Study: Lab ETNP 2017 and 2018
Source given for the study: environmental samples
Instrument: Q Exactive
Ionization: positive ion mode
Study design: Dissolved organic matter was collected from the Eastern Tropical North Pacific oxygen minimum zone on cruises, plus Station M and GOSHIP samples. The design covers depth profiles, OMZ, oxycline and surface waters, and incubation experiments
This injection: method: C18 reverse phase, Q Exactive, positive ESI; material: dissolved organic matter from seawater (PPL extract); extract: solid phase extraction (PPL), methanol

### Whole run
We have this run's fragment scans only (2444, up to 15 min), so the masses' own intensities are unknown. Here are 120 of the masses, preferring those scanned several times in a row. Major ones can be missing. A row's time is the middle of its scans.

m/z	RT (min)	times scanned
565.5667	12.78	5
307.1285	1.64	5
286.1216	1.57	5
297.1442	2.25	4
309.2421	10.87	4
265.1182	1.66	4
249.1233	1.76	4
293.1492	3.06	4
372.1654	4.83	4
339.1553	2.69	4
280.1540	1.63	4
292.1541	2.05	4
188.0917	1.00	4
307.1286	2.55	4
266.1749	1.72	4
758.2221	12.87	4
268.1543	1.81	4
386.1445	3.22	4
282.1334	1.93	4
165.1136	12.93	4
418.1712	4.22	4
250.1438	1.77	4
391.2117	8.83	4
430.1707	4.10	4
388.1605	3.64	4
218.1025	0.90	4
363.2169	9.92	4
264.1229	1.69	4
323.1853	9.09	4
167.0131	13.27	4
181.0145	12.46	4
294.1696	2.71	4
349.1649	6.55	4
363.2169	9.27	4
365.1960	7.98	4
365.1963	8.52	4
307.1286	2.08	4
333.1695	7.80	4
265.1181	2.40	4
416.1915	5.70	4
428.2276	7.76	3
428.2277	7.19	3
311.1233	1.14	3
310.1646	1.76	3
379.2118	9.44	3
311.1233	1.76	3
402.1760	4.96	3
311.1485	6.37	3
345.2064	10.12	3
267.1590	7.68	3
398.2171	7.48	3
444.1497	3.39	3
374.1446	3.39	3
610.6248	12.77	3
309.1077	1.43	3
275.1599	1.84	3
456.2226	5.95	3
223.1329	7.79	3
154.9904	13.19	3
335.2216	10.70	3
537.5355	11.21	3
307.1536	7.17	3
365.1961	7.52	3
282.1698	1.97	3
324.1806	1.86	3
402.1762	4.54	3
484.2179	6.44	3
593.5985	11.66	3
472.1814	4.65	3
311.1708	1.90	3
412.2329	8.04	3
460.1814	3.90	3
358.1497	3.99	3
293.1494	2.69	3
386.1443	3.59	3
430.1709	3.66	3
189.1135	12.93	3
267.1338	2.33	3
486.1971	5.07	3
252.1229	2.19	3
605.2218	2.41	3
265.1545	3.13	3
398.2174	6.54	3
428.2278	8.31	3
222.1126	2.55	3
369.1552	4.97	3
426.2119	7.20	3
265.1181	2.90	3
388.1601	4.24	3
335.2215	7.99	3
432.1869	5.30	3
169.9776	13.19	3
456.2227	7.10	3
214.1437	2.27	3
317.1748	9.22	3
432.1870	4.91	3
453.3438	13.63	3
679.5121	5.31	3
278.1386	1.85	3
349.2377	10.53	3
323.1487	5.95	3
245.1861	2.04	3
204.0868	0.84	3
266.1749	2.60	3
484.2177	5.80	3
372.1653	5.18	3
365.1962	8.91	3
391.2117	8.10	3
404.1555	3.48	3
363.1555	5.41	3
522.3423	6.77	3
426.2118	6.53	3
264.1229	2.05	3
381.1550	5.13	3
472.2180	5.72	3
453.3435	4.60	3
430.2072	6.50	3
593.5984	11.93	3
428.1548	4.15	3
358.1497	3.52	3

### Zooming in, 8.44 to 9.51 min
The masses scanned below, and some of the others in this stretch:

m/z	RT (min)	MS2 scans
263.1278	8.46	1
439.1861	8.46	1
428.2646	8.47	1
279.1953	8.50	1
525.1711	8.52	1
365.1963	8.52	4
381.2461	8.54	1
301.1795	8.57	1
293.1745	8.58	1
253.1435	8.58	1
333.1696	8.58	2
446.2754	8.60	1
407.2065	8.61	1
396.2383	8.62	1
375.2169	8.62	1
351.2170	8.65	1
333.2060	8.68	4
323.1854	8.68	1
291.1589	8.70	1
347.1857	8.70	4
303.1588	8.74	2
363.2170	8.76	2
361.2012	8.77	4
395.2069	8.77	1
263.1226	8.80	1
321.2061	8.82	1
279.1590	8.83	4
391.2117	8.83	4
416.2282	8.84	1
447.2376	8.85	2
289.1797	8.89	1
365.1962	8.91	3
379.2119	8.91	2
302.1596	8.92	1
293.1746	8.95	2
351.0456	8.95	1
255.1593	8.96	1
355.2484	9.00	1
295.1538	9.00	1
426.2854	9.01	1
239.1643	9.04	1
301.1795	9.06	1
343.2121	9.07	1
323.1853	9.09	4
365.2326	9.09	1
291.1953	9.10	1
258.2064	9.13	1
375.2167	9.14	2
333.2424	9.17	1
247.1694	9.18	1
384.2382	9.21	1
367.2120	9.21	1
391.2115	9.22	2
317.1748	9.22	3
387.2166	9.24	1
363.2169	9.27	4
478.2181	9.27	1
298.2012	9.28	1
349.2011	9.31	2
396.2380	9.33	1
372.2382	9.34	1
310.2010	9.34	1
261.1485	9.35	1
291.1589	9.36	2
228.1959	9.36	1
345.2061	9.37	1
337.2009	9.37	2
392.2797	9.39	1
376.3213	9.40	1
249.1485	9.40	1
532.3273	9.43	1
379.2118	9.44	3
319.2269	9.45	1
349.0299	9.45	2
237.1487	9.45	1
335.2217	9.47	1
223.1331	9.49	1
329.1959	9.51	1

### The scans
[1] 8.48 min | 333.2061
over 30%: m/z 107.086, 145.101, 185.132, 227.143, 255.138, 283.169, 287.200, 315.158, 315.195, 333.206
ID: Ion formula C20H29O4+; adduct and structure open.
Annotated peaks:
  333.206: C20H29O4+ (precursor)
  315.195: C20H27O3+
  287.200: C19H27O2+
  283.169: C19H23O2+
  255.138: C17H19O2+
  227.143: C16H19O+
  185.132: C14H17+
  107.086: C8H11+

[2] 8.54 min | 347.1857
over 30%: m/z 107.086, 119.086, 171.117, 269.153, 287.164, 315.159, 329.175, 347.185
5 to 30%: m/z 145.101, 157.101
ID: Ion formula C20H27O5+; adduct and structure open.
Annotated peaks:
  347.185: C20H27O5+ (precursor)
  329.175: C20H25O4+
  315.159: C19H23O4+
  287.164: C18H23O3+
  269.153: C18H21O2+
  171.117: C13H15+
  119.086: C9H11+
  107.086: C8H11+

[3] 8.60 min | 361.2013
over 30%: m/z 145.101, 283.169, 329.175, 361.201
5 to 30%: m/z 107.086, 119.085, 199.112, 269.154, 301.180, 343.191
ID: Ion formula C21H29O5+; adduct and structure open.
Annotated peaks:
  361.201: C21H29O5+ (precursor)
  343.191: C21H27O4+
  329.175: C20H25O4+
  301.180: C19H25O3+
  283.169: C19H23O2+
  269.154: C18H21O2+
  199.112: C14H15O+
  119.085: C9H11+
  107.086: C8H11+

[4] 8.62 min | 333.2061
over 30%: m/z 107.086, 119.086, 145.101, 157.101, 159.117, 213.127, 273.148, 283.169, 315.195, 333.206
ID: Ion formula C20H29O4+; adduct and structure open.
Annotated peaks:
  333.206: C20H29O4+ (precursor)
  315.195: C20H27O3+
  283.169: C19H23O2+
  273.148: C17H21O3+
  213.127: C15H17O+
  159.117: C12H15+
  119.086: C9H11+
  107.086: C8H11+

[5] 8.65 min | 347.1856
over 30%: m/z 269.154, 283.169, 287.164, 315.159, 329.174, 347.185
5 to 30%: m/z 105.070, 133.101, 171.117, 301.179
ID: Ion formula C20H27O5+; adduct and structure open.
Annotated peaks:
  347.185: C20H27O5+ (precursor)
  329.174: C20H25O4+
  315.159: C19H23O4+
  301.179: C19H25O3+
  287.164: C18H23O3+
  283.169: C19H23O2+
  269.154: C18H21O2+
  171.117: C13H15+
  105.070: C8H9+

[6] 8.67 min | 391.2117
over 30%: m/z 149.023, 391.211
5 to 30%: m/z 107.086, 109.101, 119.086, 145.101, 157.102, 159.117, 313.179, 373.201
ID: Ion formula C22H31O6+; adduct and structure open.
Annotated peaks:
  391.211: C22H31O6+ (precursor)
  373.201: C22H29O5+
  313.179: C20H25O3+
  159.117: C12H15+
  149.023: C8H5O3+
  119.086: C9H11+
  109.101: C8H13+
  107.086: C8H11+

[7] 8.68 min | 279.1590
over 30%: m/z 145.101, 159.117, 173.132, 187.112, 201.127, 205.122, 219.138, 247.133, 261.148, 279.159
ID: Ion formula C16H23O4+; adduct and structure open.
Annotated peaks:
  279.159: C16H23O4+ (precursor)
  261.148: C16H21O3+
  247.133: C15H19O3+
  219.138: C14H19O2+
  205.122: C13H17O2+
  201.127: C14H17O+
  187.112: C13H15O+
  173.132: C13H17+
  159.117: C12H15+

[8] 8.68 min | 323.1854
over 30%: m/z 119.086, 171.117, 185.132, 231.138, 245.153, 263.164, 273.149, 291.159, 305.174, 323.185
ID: Ion formula C18H27O5+; adduct and structure open.
Annotated peaks:
  323.185: C18H27O5+ (precursor)
  305.174: C18H25O4+
  291.159: C17H23O4+
  273.149: C17H21O3+
  263.164: C16H23O3+
  245.153: C16H21O2+
  231.138: C15H19O2+
  185.132: C14H17+
  171.117: C13H15+
  119.086: C9H11+

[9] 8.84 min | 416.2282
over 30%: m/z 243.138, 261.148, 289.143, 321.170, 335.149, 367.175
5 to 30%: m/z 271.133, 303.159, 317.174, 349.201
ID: C20H34NO8+; most likely C20H30O8 as [M+NH4]+. No structure assigned.
Annotated peaks:
  367.175: C19H27O7+
  335.149: C18H23O6+
  321.170: C18H25O5+
  317.174: C19H25O4+
  303.159: C18H23O4+
  289.143: C17H21O4+
  271.133: C17H19O3+

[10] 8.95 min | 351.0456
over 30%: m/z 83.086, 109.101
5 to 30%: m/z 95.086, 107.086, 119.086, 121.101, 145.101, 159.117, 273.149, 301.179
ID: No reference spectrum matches. Tentative formulas, best first: C14H16BrN4O2+, score 0.35. Small ions: 121.101 C9H13+, 119.086 C9H11+, 109.101 C8H13+, 107.086 C8H11+, 95.086 C7H11+, 83.086 C6H11+.

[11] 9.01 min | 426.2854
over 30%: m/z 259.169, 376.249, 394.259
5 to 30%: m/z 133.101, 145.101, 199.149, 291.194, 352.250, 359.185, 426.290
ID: Ion formula probably C23H40NO6+.
Annotated peaks:
  426.290: C23H40NO6+ (precursor)
  394.259: C22H36NO5+
  376.249: C22H34NO4+
  352.250: C20H34NO4+
  199.149: C15H19+

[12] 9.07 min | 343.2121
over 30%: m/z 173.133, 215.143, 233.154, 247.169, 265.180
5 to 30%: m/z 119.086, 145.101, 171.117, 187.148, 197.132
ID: Ion formula probably C18H31O6+.
Annotated peaks:
  265.180: C16H25O3+
  247.169: C16H23O2+
  233.154: C15H21O2+
  215.143: C15H19O+
  197.132: C15H17+
  187.148: C14H19+
  173.133: C13H17+
  171.117: C13H15+
  119.086: C9H11+

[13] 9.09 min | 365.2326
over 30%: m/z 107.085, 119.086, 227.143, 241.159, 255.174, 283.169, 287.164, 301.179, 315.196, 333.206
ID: C21H33O5+; most likely C21H32O5 as [M+H]+. No structure assigned.
Annotated peaks:
  333.206: C20H29O4+
  315.196: C20H27O3+
  301.179: C19H25O3+
  287.164: C18H23O3+
  283.169: C19H23O2+
  255.174: C18H23O+
  119.086: C9H11+
  107.085: C8H11+

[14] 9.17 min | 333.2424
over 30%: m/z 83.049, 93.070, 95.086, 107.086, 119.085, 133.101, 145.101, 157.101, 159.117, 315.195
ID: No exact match. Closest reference: nandrolone, CC12CCC3C4=C(CCC3C1CCC2O)CC(=O)CC4 ([M+H]+ 275.2006), shifted by +58.0419 (+C3H6O). Formula C21H32O3, [M+H]+. The link is tentative.
Annotated peaks:
  159.117: C12H15+
  119.085: C9H11+
  107.086: C8H11+
  95.086: C7H11+
  93.070: C7H9+
  83.049: C5H7O+

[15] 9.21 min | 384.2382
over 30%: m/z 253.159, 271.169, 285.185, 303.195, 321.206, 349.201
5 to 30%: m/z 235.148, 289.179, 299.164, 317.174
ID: C20H34NO6+; most likely C20H30O6 as [M+NH4]+. No structure assigned.
Annotated peaks:
  349.201: C20H29O5+
  321.206: C19H29O4+
  317.174: C19H25O4+
  303.195: C19H27O3+
  299.164: C19H23O3+
  289.179: C18H25O3+
  285.185: C19H25O2+
  271.169: C18H23O2+
  253.159: C18H21O+
  235.148: C18H19+

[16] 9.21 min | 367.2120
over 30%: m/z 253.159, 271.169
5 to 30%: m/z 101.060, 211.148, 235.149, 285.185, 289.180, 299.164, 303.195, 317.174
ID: Comes out with scan 15, and together they fit one molecule, C20H30O6, as [M+NH4]+ there and [M+H]+ here. That would make the ion C20H31O6+.
Annotated peaks:
  317.174: C19H25O4+
  303.195: C19H27O3+
  299.164: C19H23O3+
  289.180: C18H25O3+
  285.185: C19H25O2+
  271.169: C18H23O2+
  253.159: C18H21O+
  235.149: C18H19+
  101.060: C5H9O2+

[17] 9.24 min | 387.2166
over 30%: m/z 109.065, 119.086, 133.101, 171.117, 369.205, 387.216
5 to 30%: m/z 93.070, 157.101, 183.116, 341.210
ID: Ion formula C23H31O5+; adduct and structure open.
Annotated peaks:
  387.216: C23H31O5+ (precursor)
  369.205: C23H29O4+
  341.210: C22H29O3+
  183.116: C14H15+
  171.117: C13H15+
  119.086: C9H11+
  109.065: C7H9O+
  93.070: C7H9+

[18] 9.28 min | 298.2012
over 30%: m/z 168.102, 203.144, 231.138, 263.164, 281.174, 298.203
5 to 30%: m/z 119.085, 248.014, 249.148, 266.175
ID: Ion formula C16H28NO4+; adduct and structure open.
Annotated peaks:
  298.203: C16H28NO4+ (precursor)
  281.174: C16H25O4+
  266.175: C15H24NO3+
  263.164: C16H23O3+
  249.148: C15H21O3+
  231.138: C15H19O2+
  203.144: C14H19O+
  168.102: C9H14NO2+
  119.085: C9H11+

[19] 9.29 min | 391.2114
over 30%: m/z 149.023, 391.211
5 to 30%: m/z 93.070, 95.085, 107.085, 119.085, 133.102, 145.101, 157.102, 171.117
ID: Ion formula C22H31O6+; adduct and structure open.
Annotated peaks:
  391.211: C22H31O6+ (precursor)
  171.117: C13H15+
  149.023: C8H5O3+
  119.085: C9H11+
  107.085: C8H11+
  95.085: C7H11+
  93.070: C7H9+

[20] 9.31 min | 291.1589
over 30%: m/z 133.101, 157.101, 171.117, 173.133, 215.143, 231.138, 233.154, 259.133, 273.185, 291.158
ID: Ion formula C17H23O4+; adduct and structure open.
Annotated peaks:
  291.158: C17H23O4+ (precursor)
  259.133: C16H19O3+
  233.154: C15H21O2+
  231.138: C15H19O2+
  215.143: C15H19O+
  173.133: C13H17+
  171.117: C13H15+

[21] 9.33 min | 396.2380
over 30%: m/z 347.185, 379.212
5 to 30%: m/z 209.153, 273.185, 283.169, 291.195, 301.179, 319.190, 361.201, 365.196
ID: C21H34NO6+; most likely C21H30O6 as [M+NH4]+. No structure assigned.
Annotated peaks:
  379.212: C21H31O6+
  365.196: C20H29O6+
  361.201: C21H29O5+
  347.185: C20H27O5+
  319.190: C19H27O4+
  301.179: C19H25O3+
  291.195: C18H27O3+
  283.169: C19H23O2+
  273.185: C18H25O2+
  209.153: C13H21O2+

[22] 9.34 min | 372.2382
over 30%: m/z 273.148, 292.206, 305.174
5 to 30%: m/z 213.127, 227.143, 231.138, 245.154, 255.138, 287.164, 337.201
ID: C19H34NO6+; most likely C19H30O6 as [M+NH4]+. No structure assigned.
Annotated peaks:
  337.201: C19H29O5+
  305.174: C18H25O4+
  287.164: C18H23O3+
  273.148: C17H21O3+
  255.138: C17H19O2+
  245.154: C16H21O2+
  227.143: C16H19O+

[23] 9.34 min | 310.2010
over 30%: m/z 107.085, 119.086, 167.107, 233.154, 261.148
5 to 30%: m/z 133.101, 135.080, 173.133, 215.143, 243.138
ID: Ion formula C17H28NO4+; adduct and structure open.
Annotated peaks:
  261.148: C16H21O3+
  243.138: C16H19O2+
  233.154: C15H21O2+
  215.143: C15H19O+
  173.133: C13H17+
  167.107: C10H15O2+
  119.086: C9H11+
  107.085: C8H11+

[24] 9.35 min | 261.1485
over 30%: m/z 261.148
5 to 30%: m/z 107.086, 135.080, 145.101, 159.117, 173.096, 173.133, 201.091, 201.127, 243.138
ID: Ion formula C16H21O3+; adduct and structure open.
Annotated peaks:
  261.148: C16H21O3+ (precursor)
  243.138: C16H19O2+
  201.127: C14H17O+
  201.091: C13H13O2+
  173.133: C13H17+
  173.096: C12H13O+
  159.117: C12H15+
  107.086: C8H11+

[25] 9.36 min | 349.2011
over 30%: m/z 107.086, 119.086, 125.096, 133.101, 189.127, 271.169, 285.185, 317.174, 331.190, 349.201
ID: Ion formula C20H29O5+; adduct and structure open.
Annotated peaks:
  349.201: C20H29O5+ (precursor)
  331.190: C20H27O4+
  317.174: C19H25O4+
  285.185: C19H25O2+
  271.169: C18H23O2+
  189.127: C13H17O+
  125.096: C8H13O+
  119.086: C9H11+
  107.086: C8H11+

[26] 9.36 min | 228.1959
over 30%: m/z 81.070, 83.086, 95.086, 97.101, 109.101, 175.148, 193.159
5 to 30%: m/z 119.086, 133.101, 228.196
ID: Ion formula C13H26NO2+; adduct and structure open. Likely class: Fatty Acyls.
Annotated peaks:
  228.196: C13H26NO2+ (precursor)
  193.159: C13H21O+
  175.148: C13H19+
  119.086: C9H11+
  109.101: C8H13+
  97.101: C7H13+
  95.086: C7H11+
  83.086: C6H11+
  81.070: C6H9+

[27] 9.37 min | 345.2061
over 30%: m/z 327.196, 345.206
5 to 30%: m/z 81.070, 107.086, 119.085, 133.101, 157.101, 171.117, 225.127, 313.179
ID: Ion formula C21H29O4+; adduct and structure open.
Annotated peaks:
  345.206: C21H29O4+ (precursor)
  327.196: C21H27O3+
  313.179: C20H25O3+
  225.127: C16H17O+
  171.117: C13H15+
  119.085: C9H11+
  107.086: C8H11+
  81.070: C6H9+

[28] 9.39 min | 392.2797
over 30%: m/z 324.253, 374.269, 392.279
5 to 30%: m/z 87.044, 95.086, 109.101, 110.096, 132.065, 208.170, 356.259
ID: Ion formula C23H38NO4+; adduct and structure open.
Annotated peaks:
  392.279: C23H38NO4+ (precursor)
  374.269: C23H36NO3+
  356.259: C23H34NO2+
  324.253: C19H34NO3+
  208.170: C13H22NO+
  132.065: C5H10NO3+
  110.096: C7H12N+
  109.101: C8H13+
  95.086: C7H11+
  87.044: C4H7O2+

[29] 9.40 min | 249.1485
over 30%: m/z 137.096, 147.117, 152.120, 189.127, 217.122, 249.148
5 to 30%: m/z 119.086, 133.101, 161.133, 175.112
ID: Ion formula C15H21O3+; adduct and structure open.
Annotated peaks:
  249.148: C15H21O3+ (precursor)
  217.122: C14H17O2+
  189.127: C13H17O+
  175.112: C12H15O+
  161.133: C12H17+
  147.117: C11H15+
  137.096: C9H13O+
  119.086: C9H11+

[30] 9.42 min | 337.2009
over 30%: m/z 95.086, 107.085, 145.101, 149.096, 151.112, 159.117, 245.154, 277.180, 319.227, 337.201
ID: Comes out with scan 22, and the two masses fit one molecule, C19H30O6, as [M+NH4]+ there and [M+H-H2O]+ here. The ion is then C19H29O5+.
Annotated peaks:
  337.201: C19H29O5+ (precursor)
  277.180: C17H25O3+
  245.154: C16H21O2+
  159.117: C12H15+
  151.112: C10H15O+
  149.096: C10H13O+
  107.085: C8H11+
  95.086: C7H11+

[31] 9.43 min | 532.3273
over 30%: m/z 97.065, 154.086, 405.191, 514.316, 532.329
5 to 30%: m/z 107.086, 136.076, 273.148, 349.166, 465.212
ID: Ion formula probably C30H46NO7+.
Annotated peaks:
  532.329: C30H46NO7+ (precursor)
  514.316: C30H44NO6+
  405.191: C22H29O7+
  349.166: C19H25O6+
  273.148: C17H21O3+
  154.086: C8H12NO2+
  136.076: C8H10NO+
  107.086: C8H11+
  97.065: C6H9O+

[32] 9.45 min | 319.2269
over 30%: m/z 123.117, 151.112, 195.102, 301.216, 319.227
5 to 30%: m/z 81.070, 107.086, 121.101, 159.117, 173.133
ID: Ion formula C20H31O3+; adduct and structure open.
Annotated peaks:
  319.227: C20H31O3+ (precursor)
  301.216: C20H29O2+
  195.102: C11H15O3+
  173.133: C13H17+
  159.117: C12H15+
  151.112: C10H15O+
  123.117: C9H15+
  121.101: C9H13+
  107.086: C8H11+
  81.070: C6H9+

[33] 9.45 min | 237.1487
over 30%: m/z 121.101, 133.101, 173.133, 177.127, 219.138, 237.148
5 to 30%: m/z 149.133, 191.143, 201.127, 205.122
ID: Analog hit: Damsin | C=C1C(=O)OC2C1CCC(C)C1CCC(=O)C12C | [M+H]+ | delta -12.0000 | -C. That gives C14H20O3 ([M+H]+). Treat the relationship as a lead only.
Annotated peaks:
  237.148: C14H21O3+ (precursor)
  219.138: C14H19O2+
  201.127: C14H17O+
  191.143: C13H19O+
  177.127: C12H17O+
  173.133: C13H17+
  149.133: C11H17+
  121.101: C9H13+

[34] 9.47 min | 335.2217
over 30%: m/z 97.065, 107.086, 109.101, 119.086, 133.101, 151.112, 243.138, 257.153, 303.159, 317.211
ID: Ion formula C20H31O4+; adduct and structure open.
Annotated peaks:
  317.211: C20H29O3+
  257.153: C17H21O2+
  151.112: C10H15O+
  119.086: C9H11+
  109.101: C8H13+
  107.086: C8H11+
  97.065: C6H9O+

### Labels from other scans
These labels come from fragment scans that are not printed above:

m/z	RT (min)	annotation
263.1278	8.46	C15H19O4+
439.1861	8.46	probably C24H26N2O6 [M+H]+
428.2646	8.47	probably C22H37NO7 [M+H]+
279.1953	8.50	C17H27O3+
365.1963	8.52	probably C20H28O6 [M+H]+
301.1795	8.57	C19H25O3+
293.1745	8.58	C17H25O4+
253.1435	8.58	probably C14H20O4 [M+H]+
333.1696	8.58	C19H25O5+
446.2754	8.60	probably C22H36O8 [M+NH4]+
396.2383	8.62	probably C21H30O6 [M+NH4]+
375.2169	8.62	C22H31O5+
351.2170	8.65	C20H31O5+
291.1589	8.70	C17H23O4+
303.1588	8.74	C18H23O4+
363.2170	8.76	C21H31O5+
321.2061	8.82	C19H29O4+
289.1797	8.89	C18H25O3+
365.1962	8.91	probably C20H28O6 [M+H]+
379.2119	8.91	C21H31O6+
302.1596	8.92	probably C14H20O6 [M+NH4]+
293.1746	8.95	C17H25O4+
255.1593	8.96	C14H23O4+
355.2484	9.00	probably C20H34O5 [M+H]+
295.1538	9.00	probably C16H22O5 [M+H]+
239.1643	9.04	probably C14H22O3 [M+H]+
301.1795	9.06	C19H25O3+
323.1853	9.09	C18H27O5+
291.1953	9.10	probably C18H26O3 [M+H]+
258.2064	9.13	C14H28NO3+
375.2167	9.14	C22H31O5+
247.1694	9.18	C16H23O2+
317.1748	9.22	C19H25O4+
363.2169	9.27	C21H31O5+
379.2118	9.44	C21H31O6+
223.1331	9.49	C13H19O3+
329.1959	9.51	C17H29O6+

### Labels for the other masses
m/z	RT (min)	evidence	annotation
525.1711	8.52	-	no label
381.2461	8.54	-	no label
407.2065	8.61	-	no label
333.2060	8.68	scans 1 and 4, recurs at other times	C20H29O4+ (perhaps background, or a peak's tail)
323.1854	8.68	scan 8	C18H27O5+
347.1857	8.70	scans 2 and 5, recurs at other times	C20H27O5+ (perhaps background, or a peak's tail)
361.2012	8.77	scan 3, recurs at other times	C21H29O5+ (perhaps background, or a peak's tail)
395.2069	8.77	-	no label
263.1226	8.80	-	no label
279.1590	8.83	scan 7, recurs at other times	C16H23O4+ (perhaps background, or a peak's tail)
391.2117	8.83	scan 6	C22H31O6+
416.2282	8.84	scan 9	probably C20H30O8 [M+NH4]+
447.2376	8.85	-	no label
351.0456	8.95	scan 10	no label
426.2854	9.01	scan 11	tentatively C23H40NO6+
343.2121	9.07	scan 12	tentatively C18H31O6+
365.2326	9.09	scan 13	probably C21H32O5 [M+H]+
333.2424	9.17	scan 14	probably C21H32O3 [M+H]+
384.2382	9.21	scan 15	probably C20H30O6 [M+NH4]+
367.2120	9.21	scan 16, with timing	probably [M+H]+ of the molecule that gives 384.2382 (C20H30O6)
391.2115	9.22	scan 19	C22H31O6+
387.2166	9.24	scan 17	C23H31O5+
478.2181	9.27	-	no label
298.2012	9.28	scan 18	C16H28NO4+
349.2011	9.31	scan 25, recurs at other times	C20H29O5+ (perhaps background, or a peak's tail)
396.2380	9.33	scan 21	probably C21H30O6 [M+NH4]+
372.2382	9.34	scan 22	probably C19H30O6 [M+NH4]+
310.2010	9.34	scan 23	C17H28NO4+
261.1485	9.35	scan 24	C16H21O3+
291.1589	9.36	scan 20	C17H23O4+
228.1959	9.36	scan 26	C13H26NO2+
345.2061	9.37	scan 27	C21H29O4+
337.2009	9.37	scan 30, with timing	probably [M+H-H2O]+ of the molecule that gives 372.2382 (C19H30O6)
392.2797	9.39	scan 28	C23H38NO4+
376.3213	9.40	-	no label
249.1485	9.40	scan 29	C15H21O3+
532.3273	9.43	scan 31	tentatively C30H46NO7+
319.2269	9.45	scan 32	C20H31O3+
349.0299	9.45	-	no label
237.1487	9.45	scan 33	probably C14H20O3 [M+H]+
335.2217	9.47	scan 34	C20H31O4+

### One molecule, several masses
- At 9.21 min, 2 masses probably come from one molecule, C20H30O6: 384.2382 [M+NH4]+ and 367.2120 [M+H]+.
- At 9.34 min, 2 masses probably come from one molecule, C19H30O6: 372.2382 [M+NH4]+ and 337.2009 [M+H-H2O]+.